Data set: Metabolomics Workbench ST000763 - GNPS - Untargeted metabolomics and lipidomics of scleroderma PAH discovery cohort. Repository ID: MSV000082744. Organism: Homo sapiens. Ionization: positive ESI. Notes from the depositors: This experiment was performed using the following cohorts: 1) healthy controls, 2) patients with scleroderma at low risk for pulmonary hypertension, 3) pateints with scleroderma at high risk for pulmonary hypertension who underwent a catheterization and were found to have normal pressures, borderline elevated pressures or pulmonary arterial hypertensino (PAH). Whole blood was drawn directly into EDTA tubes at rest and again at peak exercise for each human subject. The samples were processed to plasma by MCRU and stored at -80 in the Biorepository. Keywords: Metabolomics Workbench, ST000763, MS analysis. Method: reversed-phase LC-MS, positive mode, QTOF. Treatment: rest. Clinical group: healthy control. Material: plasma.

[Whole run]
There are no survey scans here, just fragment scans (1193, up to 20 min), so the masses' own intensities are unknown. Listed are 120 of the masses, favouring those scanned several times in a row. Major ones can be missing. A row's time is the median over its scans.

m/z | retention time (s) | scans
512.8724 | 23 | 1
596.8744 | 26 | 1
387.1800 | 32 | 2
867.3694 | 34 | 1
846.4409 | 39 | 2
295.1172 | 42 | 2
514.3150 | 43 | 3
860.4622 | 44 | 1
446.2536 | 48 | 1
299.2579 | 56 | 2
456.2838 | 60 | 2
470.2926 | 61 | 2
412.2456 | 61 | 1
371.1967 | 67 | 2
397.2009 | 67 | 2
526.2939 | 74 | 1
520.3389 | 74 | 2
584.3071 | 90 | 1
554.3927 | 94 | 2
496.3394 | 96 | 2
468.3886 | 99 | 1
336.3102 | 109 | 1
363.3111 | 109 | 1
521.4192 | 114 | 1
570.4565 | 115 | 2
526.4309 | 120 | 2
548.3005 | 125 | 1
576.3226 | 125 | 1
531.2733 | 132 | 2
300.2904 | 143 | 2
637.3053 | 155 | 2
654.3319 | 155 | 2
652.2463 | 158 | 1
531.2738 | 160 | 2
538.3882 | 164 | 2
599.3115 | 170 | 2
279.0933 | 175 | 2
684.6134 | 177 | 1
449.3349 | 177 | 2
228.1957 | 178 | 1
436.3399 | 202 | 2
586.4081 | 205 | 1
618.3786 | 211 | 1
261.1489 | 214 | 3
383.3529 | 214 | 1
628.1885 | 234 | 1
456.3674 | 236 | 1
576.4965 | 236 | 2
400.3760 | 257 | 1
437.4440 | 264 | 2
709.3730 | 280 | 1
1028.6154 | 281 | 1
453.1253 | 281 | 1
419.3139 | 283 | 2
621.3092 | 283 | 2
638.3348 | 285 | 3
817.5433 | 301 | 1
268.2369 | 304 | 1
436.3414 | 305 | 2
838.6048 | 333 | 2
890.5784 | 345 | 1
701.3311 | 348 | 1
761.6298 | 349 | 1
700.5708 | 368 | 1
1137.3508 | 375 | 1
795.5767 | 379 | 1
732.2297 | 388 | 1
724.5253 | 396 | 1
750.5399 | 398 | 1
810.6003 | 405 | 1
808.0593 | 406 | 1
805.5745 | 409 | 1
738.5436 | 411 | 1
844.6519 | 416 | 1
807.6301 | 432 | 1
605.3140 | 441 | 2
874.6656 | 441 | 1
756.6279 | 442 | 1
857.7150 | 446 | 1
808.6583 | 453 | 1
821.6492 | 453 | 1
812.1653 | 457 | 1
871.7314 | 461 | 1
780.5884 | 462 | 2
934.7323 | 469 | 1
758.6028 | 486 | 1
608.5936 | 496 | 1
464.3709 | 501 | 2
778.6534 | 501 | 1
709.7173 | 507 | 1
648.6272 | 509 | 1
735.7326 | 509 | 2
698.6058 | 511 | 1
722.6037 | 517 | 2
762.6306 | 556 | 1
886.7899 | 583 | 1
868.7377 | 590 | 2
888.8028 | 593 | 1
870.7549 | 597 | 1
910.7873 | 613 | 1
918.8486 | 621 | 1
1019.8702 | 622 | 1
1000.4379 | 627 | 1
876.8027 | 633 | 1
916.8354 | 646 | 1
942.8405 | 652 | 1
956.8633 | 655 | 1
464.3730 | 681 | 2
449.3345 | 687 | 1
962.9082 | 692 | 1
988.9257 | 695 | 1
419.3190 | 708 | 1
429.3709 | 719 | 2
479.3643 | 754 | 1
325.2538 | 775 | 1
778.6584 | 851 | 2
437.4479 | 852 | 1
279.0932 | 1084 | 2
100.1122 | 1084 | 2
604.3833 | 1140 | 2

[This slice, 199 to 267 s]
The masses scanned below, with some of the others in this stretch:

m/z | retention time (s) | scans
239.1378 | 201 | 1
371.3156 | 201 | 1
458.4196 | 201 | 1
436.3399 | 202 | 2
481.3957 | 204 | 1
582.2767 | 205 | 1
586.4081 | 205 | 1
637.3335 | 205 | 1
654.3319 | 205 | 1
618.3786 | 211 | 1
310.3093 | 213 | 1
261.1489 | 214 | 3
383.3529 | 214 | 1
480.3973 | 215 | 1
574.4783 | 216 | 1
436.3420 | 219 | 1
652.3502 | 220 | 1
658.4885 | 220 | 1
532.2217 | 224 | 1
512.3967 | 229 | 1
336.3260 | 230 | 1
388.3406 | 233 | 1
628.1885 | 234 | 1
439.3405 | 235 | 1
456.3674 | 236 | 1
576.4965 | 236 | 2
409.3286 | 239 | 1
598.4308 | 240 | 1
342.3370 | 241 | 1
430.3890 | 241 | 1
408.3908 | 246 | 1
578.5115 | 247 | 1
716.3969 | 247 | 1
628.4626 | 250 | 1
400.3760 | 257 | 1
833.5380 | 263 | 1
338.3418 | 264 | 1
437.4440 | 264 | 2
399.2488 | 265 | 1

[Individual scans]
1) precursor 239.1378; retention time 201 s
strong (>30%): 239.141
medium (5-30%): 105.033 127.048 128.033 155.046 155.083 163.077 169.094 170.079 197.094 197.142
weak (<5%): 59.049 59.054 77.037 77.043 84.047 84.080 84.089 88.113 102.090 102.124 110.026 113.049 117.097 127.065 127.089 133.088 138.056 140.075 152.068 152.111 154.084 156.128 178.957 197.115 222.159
Low-mass fragments fit 88.113 C5H14N+, 84.080 C5H10N+. Often a marker: 84.080 (lysine or pipecolate immonium); isomers are possible. No confident formula. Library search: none.

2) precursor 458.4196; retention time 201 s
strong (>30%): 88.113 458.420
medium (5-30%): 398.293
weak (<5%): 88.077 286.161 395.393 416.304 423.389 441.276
Low-mass fragments fit 88.113 C5H14N+. Tentative formulas, best first: C27H56NO4+ 0.73. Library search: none.

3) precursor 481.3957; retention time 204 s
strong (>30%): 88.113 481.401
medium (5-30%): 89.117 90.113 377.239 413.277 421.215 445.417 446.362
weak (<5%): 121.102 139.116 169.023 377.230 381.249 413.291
Mass differences fit H2O + NH3 to 446.362, HCl to 445.417. Low-mass fragments fit 169.023 C6H5N2O4+, 88.113 C5H14N+. No confident formula. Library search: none.

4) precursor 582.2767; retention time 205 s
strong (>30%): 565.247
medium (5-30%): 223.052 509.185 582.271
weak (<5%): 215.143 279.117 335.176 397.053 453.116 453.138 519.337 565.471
Tentative composition C29H46NO7P2+.
Fragment ions: m/z 582.271 C29H46NO7P2+ precursor; m/z 565.247 C29H43O7P2+; m/z 509.185 C25H35O7P2+; m/z 223.052 C11H12O3P+

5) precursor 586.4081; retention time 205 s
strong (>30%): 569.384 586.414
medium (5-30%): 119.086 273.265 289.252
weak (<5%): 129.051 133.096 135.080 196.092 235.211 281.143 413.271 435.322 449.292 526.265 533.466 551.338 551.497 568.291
Mass differences fit NH3 to 569.384. Low-mass fragments fit 119.086 C9H11+. No confident formula. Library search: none.

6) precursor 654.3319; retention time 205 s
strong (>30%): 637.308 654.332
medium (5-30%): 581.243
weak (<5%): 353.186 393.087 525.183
Tentatively CC(C)(C)c1ccc(OP2(=O)OCC3(CO2)COP(=O)(Oc2ccc(C(C)(C)C)cc2C(C)(C)C)OC3)c(C(C)(C)C)c1 (C33H50O8P2, [M+NH4]+). A better scan would help confirm this.
Possible structures for C33H50O8P2 [M+NH4]+ (probability): CC(C)(C)c1ccc(OP2(=O)OCC3(CO2)COP(=O)(Oc2ccc(C(C)(C)C)cc2C(C)(C)C)OC3)c(C(C)(C)C)c1 58%; none of these 42%
Fragment ions: m/z 654.332 C33H54NO8P2+ precursor; m/z 637.308 C33H51O8P2+; m/z 581.243 C29H43O8P2+

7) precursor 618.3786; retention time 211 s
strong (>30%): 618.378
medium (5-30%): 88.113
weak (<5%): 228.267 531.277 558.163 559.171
Low-mass fragments fit 88.113 C5H14N+. Tentative formulas, best first: C38H52NO6+ 0.10. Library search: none.

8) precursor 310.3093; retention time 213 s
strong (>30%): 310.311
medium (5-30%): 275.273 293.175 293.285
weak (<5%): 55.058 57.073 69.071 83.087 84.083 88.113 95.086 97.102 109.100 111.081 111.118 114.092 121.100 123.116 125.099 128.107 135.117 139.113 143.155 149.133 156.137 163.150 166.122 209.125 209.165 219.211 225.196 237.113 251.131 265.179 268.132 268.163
The ion is C20H40NO+.

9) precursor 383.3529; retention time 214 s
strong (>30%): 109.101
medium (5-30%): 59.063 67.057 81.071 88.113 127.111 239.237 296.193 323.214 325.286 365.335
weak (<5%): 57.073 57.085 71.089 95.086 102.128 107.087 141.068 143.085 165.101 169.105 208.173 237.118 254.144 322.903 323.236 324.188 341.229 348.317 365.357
Tentative composition C24H47O3+. A better scan would help confirm this.
Fragment ions: m/z 239.237 C16H31O+; m/z 127.111 C8H15O+; m/z 109.101 C8H13+

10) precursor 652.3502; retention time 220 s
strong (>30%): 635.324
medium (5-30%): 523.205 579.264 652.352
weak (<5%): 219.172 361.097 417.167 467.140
Tentative composition C34H56NO7P2+.
Fragment ions: m/z 652.352 C34H56NO7P2+ precursor; m/z 635.324 C34H53O7P2+; m/z 579.264 C30H45O7P2+; m/z 523.205 C26H37O7P2+; m/z 467.140 C22H29O7P2+

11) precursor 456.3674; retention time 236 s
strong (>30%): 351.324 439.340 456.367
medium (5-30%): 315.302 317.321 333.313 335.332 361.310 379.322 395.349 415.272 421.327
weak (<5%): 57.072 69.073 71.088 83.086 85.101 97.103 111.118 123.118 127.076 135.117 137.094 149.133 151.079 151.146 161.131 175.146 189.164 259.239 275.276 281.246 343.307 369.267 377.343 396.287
Ion C26H50NO5+, likely [M+NH4]+ of C26H46O5; structure open. Class: Fatty Acyls.
Possible structures for C26H46O5 [M+NH4]+ (probability): CCCCCCCCCCCCCCCCCC=C1CC(CO)(COC(C)=O)OC1=O 46%; none of these 54%
Fragment ions: m/z 456.367 C26H50NO5+ precursor; m/z 439.340 C26H47O5+; m/z 395.349 C25H47O3+; m/z 379.322 C24H43O3+; m/z 361.310 C24H41O2+; m/z 351.324 C23H43O2+; m/z 335.332 C23H43O+; m/z 333.313 C23H41O+; m/z 317.321 C23H41+; m/z 315.302 C23H39+

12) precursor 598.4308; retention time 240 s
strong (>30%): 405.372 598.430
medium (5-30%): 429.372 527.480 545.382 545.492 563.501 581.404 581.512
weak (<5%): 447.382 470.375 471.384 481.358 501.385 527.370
Ion C33H60NO8+, likely [M+NH4]+ of C33H56O8; structure open.
Possible structures for C33H56O8 [M+NH4]+ (probability): CCCCCCCCCCCCCCCCCCCCCc1cc(O)cc(OC2OC(C(=O)O)C(O)C(O)C2O)c1 (in silico) 21%; none of these 79%
Fragment ions: m/z 598.430 C33H60NO8+ precursor; m/z 581.404 C33H57O8+; m/z 545.382 C33H53O6+; m/z 447.382 C29H51O3+; m/z 429.372 C29H49O2+; m/z 405.372 C27H49O2+

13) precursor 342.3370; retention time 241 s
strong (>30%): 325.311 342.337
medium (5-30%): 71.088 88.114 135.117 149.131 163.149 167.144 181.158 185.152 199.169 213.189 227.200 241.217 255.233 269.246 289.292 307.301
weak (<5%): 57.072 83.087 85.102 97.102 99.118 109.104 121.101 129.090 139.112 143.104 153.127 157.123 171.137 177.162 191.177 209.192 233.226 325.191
The ion is C21H44NO2+.
Fragment ions: m/z 342.337 C21H44NO2+ precursor; m/z 325.311 C21H41O2+; m/z 307.301 C21H39O+; m/z 269.246 C17H33O2+; m/z 255.233 C16H31O2+; m/z 241.217 C15H29O2+; m/z 227.200 C14H27O2+; m/z 199.169 C12H23O2+; m/z 181.158 C12H21O+; m/z 167.144 C11H19O+; m/z 163.149 C12H19+; m/z 149.131 C11H17+; m/z 135.117 C10H15+; m/z 85.102 C6H13+

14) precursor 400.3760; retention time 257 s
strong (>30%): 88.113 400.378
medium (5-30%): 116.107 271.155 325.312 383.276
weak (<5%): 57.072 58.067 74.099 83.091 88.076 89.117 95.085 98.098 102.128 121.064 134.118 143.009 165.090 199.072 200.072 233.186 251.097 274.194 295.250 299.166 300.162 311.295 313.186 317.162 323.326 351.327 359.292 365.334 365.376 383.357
Ion C24H50NO3+, likely [M+H]+ of C24H49NO3; structure open. Class: Fatty Acyls.
Possible structures for C24H49NO3 [M+H]+ (probability): N,N-bis(3-hydroxypropyl)octadecanamide, CCCCCCCCCCCCCCCCCC(=O)N(CCCO)CCCO 10%; N,N-bis(2-hydroxypropyl)octadecanamide, CCCCCCCCCCCCCCCCCC(=O)N(CC(C)O)CC(C)O 4%; none of these 86%
Fragment ions: m/z 400.378 C24H50NO3+ precursor; m/z 325.312 C21H41O2+; m/z 116.107 C6H14NO+; m/z 88.113 C5H14N+

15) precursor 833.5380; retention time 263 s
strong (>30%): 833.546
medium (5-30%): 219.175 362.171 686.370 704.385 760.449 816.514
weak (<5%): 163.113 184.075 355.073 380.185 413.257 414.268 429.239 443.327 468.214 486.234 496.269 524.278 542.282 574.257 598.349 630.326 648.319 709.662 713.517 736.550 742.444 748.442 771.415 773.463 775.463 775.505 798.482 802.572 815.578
Mass differences fit NH3 to 816.514. Low-mass fragments fit 163.113 C11H15O+. No confident formula. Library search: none.

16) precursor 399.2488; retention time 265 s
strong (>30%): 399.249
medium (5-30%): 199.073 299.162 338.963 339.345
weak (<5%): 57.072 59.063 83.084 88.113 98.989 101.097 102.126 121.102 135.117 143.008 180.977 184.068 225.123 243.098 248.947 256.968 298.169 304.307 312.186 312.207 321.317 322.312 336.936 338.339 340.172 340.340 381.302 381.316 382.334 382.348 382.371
Tentative composition C18H40O7P+.

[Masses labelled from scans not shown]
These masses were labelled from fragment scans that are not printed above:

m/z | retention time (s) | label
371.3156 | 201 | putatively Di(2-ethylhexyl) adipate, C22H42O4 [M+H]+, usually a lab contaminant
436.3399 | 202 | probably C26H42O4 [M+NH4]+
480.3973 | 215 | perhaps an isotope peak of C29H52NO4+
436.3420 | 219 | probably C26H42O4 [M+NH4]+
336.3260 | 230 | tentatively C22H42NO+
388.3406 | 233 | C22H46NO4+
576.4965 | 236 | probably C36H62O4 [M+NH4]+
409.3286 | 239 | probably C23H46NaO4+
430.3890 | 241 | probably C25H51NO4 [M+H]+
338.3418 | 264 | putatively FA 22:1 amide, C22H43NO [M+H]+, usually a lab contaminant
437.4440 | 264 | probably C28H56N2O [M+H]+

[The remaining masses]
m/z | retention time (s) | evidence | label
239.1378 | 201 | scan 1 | no label
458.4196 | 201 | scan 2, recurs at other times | no label (perhaps background, or a peak's tail)
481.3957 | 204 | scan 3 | no label
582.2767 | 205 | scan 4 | tentatively C29H46NO7P2+
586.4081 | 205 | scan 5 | no label
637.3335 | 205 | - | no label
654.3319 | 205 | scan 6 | tentatively CC(C)(C)c1ccc(OP2(=O)OCC3(CO2)COP(=O)(Oc2ccc(C(C)(C)C)cc2C(C)(C)C)OC3)c(C(C)(C)C)c1, C33H50O8P2 [M+NH4]+, usually a lab contaminant
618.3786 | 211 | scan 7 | no label
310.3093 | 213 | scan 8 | probably C20H40NO+
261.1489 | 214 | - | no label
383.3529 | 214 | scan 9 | tentatively C24H47O3+
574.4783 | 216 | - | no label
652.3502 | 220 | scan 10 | tentatively C34H56NO7P2+
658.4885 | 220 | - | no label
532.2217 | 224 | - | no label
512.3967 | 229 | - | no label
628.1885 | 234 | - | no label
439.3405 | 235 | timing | probably [M+H]+ of the molecule that gives 456.3674 (C26H46O5)
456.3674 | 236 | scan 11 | probably C26H46O5 [M+NH4]+
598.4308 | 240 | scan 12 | probably C33H56O8 [M+NH4]+
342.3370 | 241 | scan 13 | C21H44NO2+
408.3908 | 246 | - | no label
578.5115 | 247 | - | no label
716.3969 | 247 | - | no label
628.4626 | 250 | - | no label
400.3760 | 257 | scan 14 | probably C24H49NO3 [M+H]+
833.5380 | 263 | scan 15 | no label
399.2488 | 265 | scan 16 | tentatively C18H40O7P+

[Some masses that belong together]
- At 236 s, 2 masses probably come from one molecule, C26H46O5: 456.3674 [M+NH4]+ and 439.3405 [M+H]+.